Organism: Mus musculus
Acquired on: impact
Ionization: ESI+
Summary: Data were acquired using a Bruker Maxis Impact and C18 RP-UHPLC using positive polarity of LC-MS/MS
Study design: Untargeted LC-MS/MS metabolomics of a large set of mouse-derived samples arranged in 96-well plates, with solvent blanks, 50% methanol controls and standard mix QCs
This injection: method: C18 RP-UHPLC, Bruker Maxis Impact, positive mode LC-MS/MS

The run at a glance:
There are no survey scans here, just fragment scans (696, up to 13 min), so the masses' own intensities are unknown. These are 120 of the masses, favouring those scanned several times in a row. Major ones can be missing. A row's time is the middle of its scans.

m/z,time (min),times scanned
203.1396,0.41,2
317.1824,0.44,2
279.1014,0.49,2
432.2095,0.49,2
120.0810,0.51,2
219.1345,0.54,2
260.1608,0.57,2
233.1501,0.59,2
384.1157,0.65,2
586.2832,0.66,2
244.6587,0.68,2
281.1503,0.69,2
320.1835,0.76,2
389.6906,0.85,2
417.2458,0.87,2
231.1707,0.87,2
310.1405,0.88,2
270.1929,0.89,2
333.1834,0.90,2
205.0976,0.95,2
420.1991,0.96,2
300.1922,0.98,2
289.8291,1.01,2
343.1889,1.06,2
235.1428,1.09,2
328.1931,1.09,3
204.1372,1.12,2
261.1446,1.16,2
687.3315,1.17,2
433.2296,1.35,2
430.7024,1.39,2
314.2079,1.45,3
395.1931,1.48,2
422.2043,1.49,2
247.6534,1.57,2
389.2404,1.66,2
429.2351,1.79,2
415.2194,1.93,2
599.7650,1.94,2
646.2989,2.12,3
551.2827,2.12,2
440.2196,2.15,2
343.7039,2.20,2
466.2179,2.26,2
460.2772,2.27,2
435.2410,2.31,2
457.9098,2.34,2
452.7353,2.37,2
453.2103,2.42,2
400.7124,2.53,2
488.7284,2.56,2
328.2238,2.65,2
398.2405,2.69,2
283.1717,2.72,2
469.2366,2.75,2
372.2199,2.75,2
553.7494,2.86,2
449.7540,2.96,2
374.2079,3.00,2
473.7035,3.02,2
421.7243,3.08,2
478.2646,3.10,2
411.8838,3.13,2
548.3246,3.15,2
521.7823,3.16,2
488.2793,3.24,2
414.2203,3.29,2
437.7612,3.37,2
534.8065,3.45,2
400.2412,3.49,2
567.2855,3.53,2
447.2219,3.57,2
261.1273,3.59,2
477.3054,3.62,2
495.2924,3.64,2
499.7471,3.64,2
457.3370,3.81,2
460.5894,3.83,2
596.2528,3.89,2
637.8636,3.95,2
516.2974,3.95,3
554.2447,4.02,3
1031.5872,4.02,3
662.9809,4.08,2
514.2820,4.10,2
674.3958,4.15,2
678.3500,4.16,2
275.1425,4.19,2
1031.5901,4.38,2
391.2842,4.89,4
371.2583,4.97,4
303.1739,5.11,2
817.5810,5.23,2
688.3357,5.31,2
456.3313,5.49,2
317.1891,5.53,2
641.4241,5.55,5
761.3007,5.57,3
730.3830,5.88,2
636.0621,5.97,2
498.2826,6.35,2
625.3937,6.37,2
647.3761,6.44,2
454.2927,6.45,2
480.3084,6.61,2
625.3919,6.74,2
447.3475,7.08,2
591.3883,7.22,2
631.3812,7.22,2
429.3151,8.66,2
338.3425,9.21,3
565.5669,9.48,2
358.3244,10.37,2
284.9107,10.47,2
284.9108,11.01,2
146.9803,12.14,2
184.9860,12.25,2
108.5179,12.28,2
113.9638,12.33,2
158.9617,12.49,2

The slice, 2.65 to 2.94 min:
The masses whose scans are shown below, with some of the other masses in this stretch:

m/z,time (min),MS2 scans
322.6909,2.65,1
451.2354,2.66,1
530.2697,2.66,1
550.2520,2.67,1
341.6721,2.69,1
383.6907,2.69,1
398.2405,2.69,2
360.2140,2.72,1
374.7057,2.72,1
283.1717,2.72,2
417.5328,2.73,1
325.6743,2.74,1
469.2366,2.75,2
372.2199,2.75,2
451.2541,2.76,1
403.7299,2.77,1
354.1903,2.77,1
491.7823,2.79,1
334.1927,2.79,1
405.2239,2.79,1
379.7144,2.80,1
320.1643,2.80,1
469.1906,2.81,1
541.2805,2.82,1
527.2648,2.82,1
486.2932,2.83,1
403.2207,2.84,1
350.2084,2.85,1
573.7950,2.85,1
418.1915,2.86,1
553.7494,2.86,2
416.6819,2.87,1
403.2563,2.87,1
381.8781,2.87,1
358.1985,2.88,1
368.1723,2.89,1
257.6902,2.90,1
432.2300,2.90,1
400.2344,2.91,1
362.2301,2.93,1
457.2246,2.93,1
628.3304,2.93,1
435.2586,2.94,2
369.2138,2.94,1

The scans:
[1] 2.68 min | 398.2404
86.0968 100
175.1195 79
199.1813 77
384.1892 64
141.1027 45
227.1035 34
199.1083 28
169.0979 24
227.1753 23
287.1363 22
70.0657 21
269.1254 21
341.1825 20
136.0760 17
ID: Small ions: 141.1027 C7H13N2O+, 86.0968 C5H12N+, 70.0657 C4H8N+.

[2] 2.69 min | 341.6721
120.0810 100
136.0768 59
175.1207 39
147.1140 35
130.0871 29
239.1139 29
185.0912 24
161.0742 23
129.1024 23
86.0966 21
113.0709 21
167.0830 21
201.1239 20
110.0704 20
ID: Small ions: 130.0871 C6H12NO2+, 113.0709 C5H9N2O+, 86.0966 C5H12N+.

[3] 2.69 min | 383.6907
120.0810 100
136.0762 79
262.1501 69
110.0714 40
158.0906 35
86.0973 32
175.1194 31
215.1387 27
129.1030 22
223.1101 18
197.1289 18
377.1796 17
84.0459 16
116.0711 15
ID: Small ions: 116.0711 C5H10NO2+, 86.0973 C5H12N+.

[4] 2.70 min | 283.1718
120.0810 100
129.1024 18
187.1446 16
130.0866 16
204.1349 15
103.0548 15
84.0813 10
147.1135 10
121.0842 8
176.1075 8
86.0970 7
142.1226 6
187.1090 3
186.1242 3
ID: Small ions: 103.0548 C8H7+.

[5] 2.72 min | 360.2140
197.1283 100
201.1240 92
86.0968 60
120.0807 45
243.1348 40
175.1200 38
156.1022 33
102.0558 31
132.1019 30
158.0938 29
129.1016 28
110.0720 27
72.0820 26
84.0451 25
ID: Ion C16H30N3O6+, likely [M+H]+ of C16H29N3O6; structure open. Estimated probability 0.90.
Fragment ions: 243.1348: C11H19N2O4+; 201.1240: C9H17N2O3+; 197.1283: C10H17N2O2+; 156.1022: C8H14NO2+; 132.1019: C6H14NO2+; 110.0720: C5H8N3+; 102.0558: C4H8NO2+; 86.0968: C5H12N+; 84.0451: C4H6NO+

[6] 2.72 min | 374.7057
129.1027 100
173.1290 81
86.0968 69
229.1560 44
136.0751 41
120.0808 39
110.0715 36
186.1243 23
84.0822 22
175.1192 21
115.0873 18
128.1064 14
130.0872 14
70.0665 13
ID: Small ions: 130.0872 C6H12NO2+, 115.0873 C5H11N2O+, 86.0968 C5H12N+.

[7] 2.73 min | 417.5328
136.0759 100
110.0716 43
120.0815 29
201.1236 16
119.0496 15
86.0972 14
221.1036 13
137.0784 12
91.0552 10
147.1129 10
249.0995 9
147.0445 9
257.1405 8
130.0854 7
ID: Small ions: 91.0552 C7H7+, 86.0972 C5H12N+.

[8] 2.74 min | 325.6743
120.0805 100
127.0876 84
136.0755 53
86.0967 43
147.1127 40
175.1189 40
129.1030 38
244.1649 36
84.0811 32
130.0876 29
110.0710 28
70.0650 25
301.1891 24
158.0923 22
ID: Small ions: 110.0710 C5H8N3+, 86.0967 C5H12N+, 84.0811 C5H10N+, 70.0650 C4H8N+.

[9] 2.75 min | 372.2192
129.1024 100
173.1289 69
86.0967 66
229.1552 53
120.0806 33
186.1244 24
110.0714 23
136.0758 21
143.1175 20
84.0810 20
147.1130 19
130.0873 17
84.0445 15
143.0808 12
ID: Small ions: 143.0808 C6H11N2O2+, 130.0873 C6H12NO2+, 86.0967 C5H12N+, 84.0810 C5H10N+, 84.0445 C4H6NO+.

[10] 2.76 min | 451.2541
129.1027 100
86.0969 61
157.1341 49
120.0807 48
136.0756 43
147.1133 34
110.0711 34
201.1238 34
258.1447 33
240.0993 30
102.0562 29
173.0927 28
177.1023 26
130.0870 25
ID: Ion C22H35N4O6+, likely [M+H]+ of C22H34N4O6; structure open. This scan alone may not settle the call. Estimated probability 0.83.
Fragment ions: 258.1447: C11H20N3O4+; 201.1238: C9H17N2O3+; 177.1023: C10H13N2O+; 173.0927: C7H13N2O3+; 157.1341: C8H17N2O+; 130.0870: C6H12NO2+; 110.0711: C5H8N3+; 86.0969: C5H12N+

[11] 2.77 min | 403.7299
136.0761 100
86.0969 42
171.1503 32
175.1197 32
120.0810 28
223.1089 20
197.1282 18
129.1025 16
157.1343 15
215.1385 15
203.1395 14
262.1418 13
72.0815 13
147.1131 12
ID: Small ions: 171.1503 C9H19N2O+, 157.1343 C8H17N2O+, 86.0969 C5H12N+, 72.0815 C4H10N+.

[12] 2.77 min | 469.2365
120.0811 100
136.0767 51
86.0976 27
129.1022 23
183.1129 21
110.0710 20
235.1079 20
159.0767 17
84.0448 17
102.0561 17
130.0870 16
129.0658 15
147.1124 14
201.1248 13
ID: Small ions: 130.0870 C6H12NO2+, 129.0658 C5H9N2O2+, 110.0710 C5H8N3+, 84.0448 C4H6NO+.

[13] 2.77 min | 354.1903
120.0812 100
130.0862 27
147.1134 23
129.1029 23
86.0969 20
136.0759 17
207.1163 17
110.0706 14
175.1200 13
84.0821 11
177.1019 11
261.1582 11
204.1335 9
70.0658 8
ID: Tentative composition C18H28NO6+. Another ion of the same compound would help confirm this. Estimated probability 0.59.
Fragment ions: 207.1163: C16H15+; 130.0862: C6H12NO2+; 86.0969: C5H12N+; 70.0658: C4H8N+

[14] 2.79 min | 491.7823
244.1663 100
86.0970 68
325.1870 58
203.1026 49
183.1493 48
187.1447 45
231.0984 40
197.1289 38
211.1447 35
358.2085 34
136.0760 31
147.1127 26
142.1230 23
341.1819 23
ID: Small ions: 142.1230 C8H16NO+, 86.0970 C5H12N+.

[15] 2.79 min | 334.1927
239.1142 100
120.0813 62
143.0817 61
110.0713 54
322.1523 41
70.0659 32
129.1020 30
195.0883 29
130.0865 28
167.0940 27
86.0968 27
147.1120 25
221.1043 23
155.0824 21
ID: Small ions: 130.0865 C6H12NO2+, 86.0968 C5H12N+, 70.0659 C4H8N+.

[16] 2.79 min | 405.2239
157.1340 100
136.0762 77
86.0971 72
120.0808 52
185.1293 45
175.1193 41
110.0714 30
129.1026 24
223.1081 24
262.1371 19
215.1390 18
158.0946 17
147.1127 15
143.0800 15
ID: Small ions: 157.1340 C8H17N2O+, 86.0971 C5H12N+.

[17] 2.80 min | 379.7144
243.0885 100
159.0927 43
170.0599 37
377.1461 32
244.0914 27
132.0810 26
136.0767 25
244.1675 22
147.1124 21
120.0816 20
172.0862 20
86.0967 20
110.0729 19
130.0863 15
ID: Small ions: 172.0862 C10H10N3+, 132.0810 C9H10N+, 86.0967 C5H12N+.

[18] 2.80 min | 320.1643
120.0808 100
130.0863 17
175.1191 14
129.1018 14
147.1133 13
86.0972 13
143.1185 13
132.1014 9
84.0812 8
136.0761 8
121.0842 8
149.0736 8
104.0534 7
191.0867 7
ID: Ion C13H26N3O4S+, likely [M+H]+ of C13H25N3O4S; structure open. This scan alone may not settle the call. Estimated probability 0.90.
Fragment ions: 149.0736: C5H13N2OS+; 143.1185: C7H15N2O+; 132.1014: C6H14NO2+; 130.0863: C6H12NO2+; 104.0534: C4H10NS+; 86.0972: C5H12N+; 84.0812: C5H10N+

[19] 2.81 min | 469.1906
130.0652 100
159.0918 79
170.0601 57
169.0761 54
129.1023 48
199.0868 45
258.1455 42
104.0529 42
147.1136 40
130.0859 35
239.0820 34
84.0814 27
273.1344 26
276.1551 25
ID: Small ions: 159.0918 C10H11N2+, 130.0652 C9H8N+, 84.0814 C5H10N+. Tentative formulas, best first: C24H29N4O4S+ 0.08.

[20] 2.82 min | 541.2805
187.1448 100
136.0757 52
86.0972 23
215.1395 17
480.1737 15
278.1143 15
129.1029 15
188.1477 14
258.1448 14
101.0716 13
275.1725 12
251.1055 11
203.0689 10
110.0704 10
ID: Tentative composition C24H41N6O6S+. Another ion of the same compound would help confirm this. Estimated probability 0.62.
Fragment ions: 278.1143: C13H16N3O4+; 275.1725: C11H23N4O4+; 258.1448: C11H20N3O4+; 215.1395: C10H19N2O3+; 187.1448: C9H19N2O2+; 110.0704: C5H8N3+; 101.0716: C4H9N2O+; 86.0972: C5H12N+

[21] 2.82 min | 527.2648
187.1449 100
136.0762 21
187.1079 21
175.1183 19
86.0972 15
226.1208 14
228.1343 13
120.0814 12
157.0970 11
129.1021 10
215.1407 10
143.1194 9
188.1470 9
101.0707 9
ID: Small ions: 101.0707 C4H9N2O+, 86.0972 C5H12N+.

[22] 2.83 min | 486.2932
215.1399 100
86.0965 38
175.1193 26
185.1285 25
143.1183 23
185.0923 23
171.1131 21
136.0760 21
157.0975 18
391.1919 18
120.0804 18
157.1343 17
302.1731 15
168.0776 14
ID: Tentative composition C22H40N5O7+. Estimated probability 0.69.
Fragment ions: 215.1399: C10H19N2O3+; 185.1285: C9H17N2O2+; 185.0923: C8H13N2O3+; 171.1131: C8H15N2O2+; 168.0776: C7H10N3O2+; 157.1343: C8H17N2O+; 157.0975: C7H13N2O2+; 143.1183: C7H15N2O+; 86.0965: C5H12N+

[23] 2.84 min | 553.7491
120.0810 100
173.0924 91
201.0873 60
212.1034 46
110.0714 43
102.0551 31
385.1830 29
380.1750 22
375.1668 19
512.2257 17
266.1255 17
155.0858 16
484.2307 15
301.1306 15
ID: Small ions: 155.0858 C12H11+, 102.0551 C4H8NO2+.

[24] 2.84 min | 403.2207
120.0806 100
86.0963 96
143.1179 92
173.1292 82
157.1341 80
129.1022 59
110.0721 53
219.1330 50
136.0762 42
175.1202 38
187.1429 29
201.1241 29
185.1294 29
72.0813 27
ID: Small ions: 157.1341 C8H17N2O+, 86.0963 C5H12N+, 72.0813 C4H10N+.

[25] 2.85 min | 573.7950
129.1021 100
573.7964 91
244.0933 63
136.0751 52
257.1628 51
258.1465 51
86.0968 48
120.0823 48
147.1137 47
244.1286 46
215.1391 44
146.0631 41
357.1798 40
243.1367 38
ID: Small ions: 86.0968 C5H12N+.

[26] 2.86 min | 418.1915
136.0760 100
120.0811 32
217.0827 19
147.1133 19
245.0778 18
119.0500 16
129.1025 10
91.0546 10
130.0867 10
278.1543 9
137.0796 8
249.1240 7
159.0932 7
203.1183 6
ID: Small ions: 130.0867 C6H12NO2+, 91.0546 C7H7+.

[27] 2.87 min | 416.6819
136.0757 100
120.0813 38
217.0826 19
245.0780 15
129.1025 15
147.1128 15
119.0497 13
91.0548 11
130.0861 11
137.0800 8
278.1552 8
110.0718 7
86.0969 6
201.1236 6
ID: Small ions: 91.0548 C7H7+, 86.0969 C5H12N+.

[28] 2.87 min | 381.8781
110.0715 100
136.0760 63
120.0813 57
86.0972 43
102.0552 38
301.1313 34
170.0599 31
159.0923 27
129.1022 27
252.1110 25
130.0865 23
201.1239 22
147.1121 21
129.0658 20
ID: Small ions: 129.0658 C5H9N2O2+, 102.0552 C4H8NO2+, 86.0972 C5H12N+.

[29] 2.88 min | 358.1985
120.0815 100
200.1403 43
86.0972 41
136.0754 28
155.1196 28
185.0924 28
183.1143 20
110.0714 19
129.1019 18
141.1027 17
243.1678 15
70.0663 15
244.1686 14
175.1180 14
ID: Tentative composition C16H28N3O6+. This scan alone may not settle the call. Estimated probability 0.60.
Fragment ions: 200.1403: C9H18N3O2+; 185.0924: C8H13N2O3+; 141.1027: C7H13N2O+; 110.0714: C5H8N3+; 86.0972: C5H12N+

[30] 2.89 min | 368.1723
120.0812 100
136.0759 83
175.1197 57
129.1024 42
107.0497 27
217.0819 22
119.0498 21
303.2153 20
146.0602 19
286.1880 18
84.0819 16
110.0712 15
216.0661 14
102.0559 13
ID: Small ions: 107.0497 C7H7O+, 102.0559 C4H8NO2+.

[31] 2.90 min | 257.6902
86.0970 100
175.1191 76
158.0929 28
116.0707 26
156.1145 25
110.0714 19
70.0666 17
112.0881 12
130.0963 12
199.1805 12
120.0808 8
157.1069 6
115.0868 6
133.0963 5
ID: No confident match or formula.

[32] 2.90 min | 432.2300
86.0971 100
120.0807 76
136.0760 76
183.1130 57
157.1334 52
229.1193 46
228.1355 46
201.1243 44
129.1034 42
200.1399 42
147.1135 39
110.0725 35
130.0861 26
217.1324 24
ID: Small ions: 86.0971 C5H12N+.

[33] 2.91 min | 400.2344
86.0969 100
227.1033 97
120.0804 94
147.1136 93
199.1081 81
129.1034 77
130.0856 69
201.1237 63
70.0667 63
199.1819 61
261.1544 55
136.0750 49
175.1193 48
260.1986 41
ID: Small ions: 86.0969 C5H12N+.

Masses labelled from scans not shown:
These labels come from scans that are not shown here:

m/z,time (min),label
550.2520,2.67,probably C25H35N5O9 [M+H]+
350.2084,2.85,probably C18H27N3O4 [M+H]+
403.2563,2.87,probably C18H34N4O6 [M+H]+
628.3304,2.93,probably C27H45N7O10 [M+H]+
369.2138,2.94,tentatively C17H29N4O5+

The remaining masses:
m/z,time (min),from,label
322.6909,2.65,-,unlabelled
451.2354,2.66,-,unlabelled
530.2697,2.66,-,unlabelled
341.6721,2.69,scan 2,unlabelled
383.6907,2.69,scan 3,unlabelled
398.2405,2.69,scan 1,unlabelled
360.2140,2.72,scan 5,probably C16H29N3O6 [M+H]+
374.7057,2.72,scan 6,unlabelled
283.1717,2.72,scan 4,unlabelled
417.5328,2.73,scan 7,unlabelled
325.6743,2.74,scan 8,unlabelled
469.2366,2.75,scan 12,unlabelled
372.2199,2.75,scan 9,unlabelled
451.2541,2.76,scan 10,probably C22H34N4O6 [M+H]+
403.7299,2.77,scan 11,unlabelled
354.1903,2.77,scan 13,tentatively C18H28NO6+
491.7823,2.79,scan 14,unlabelled
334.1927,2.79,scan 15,unlabelled
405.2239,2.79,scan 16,unlabelled
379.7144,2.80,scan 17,unlabelled
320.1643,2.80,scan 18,probably C13H25N3O4S [M+H]+
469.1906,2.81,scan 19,unlabelled
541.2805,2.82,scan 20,tentatively C24H41N6O6S+
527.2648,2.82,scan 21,unlabelled
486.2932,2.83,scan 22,tentatively C22H40N5O7+
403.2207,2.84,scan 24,unlabelled
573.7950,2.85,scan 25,unlabelled
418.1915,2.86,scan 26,unlabelled
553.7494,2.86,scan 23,unlabelled
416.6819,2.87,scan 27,unlabelled
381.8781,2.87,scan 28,unlabelled
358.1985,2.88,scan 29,tentatively C16H28N3O6+
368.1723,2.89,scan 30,unlabelled
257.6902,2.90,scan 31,unlabelled
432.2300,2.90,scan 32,unlabelled
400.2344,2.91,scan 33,unlabelled
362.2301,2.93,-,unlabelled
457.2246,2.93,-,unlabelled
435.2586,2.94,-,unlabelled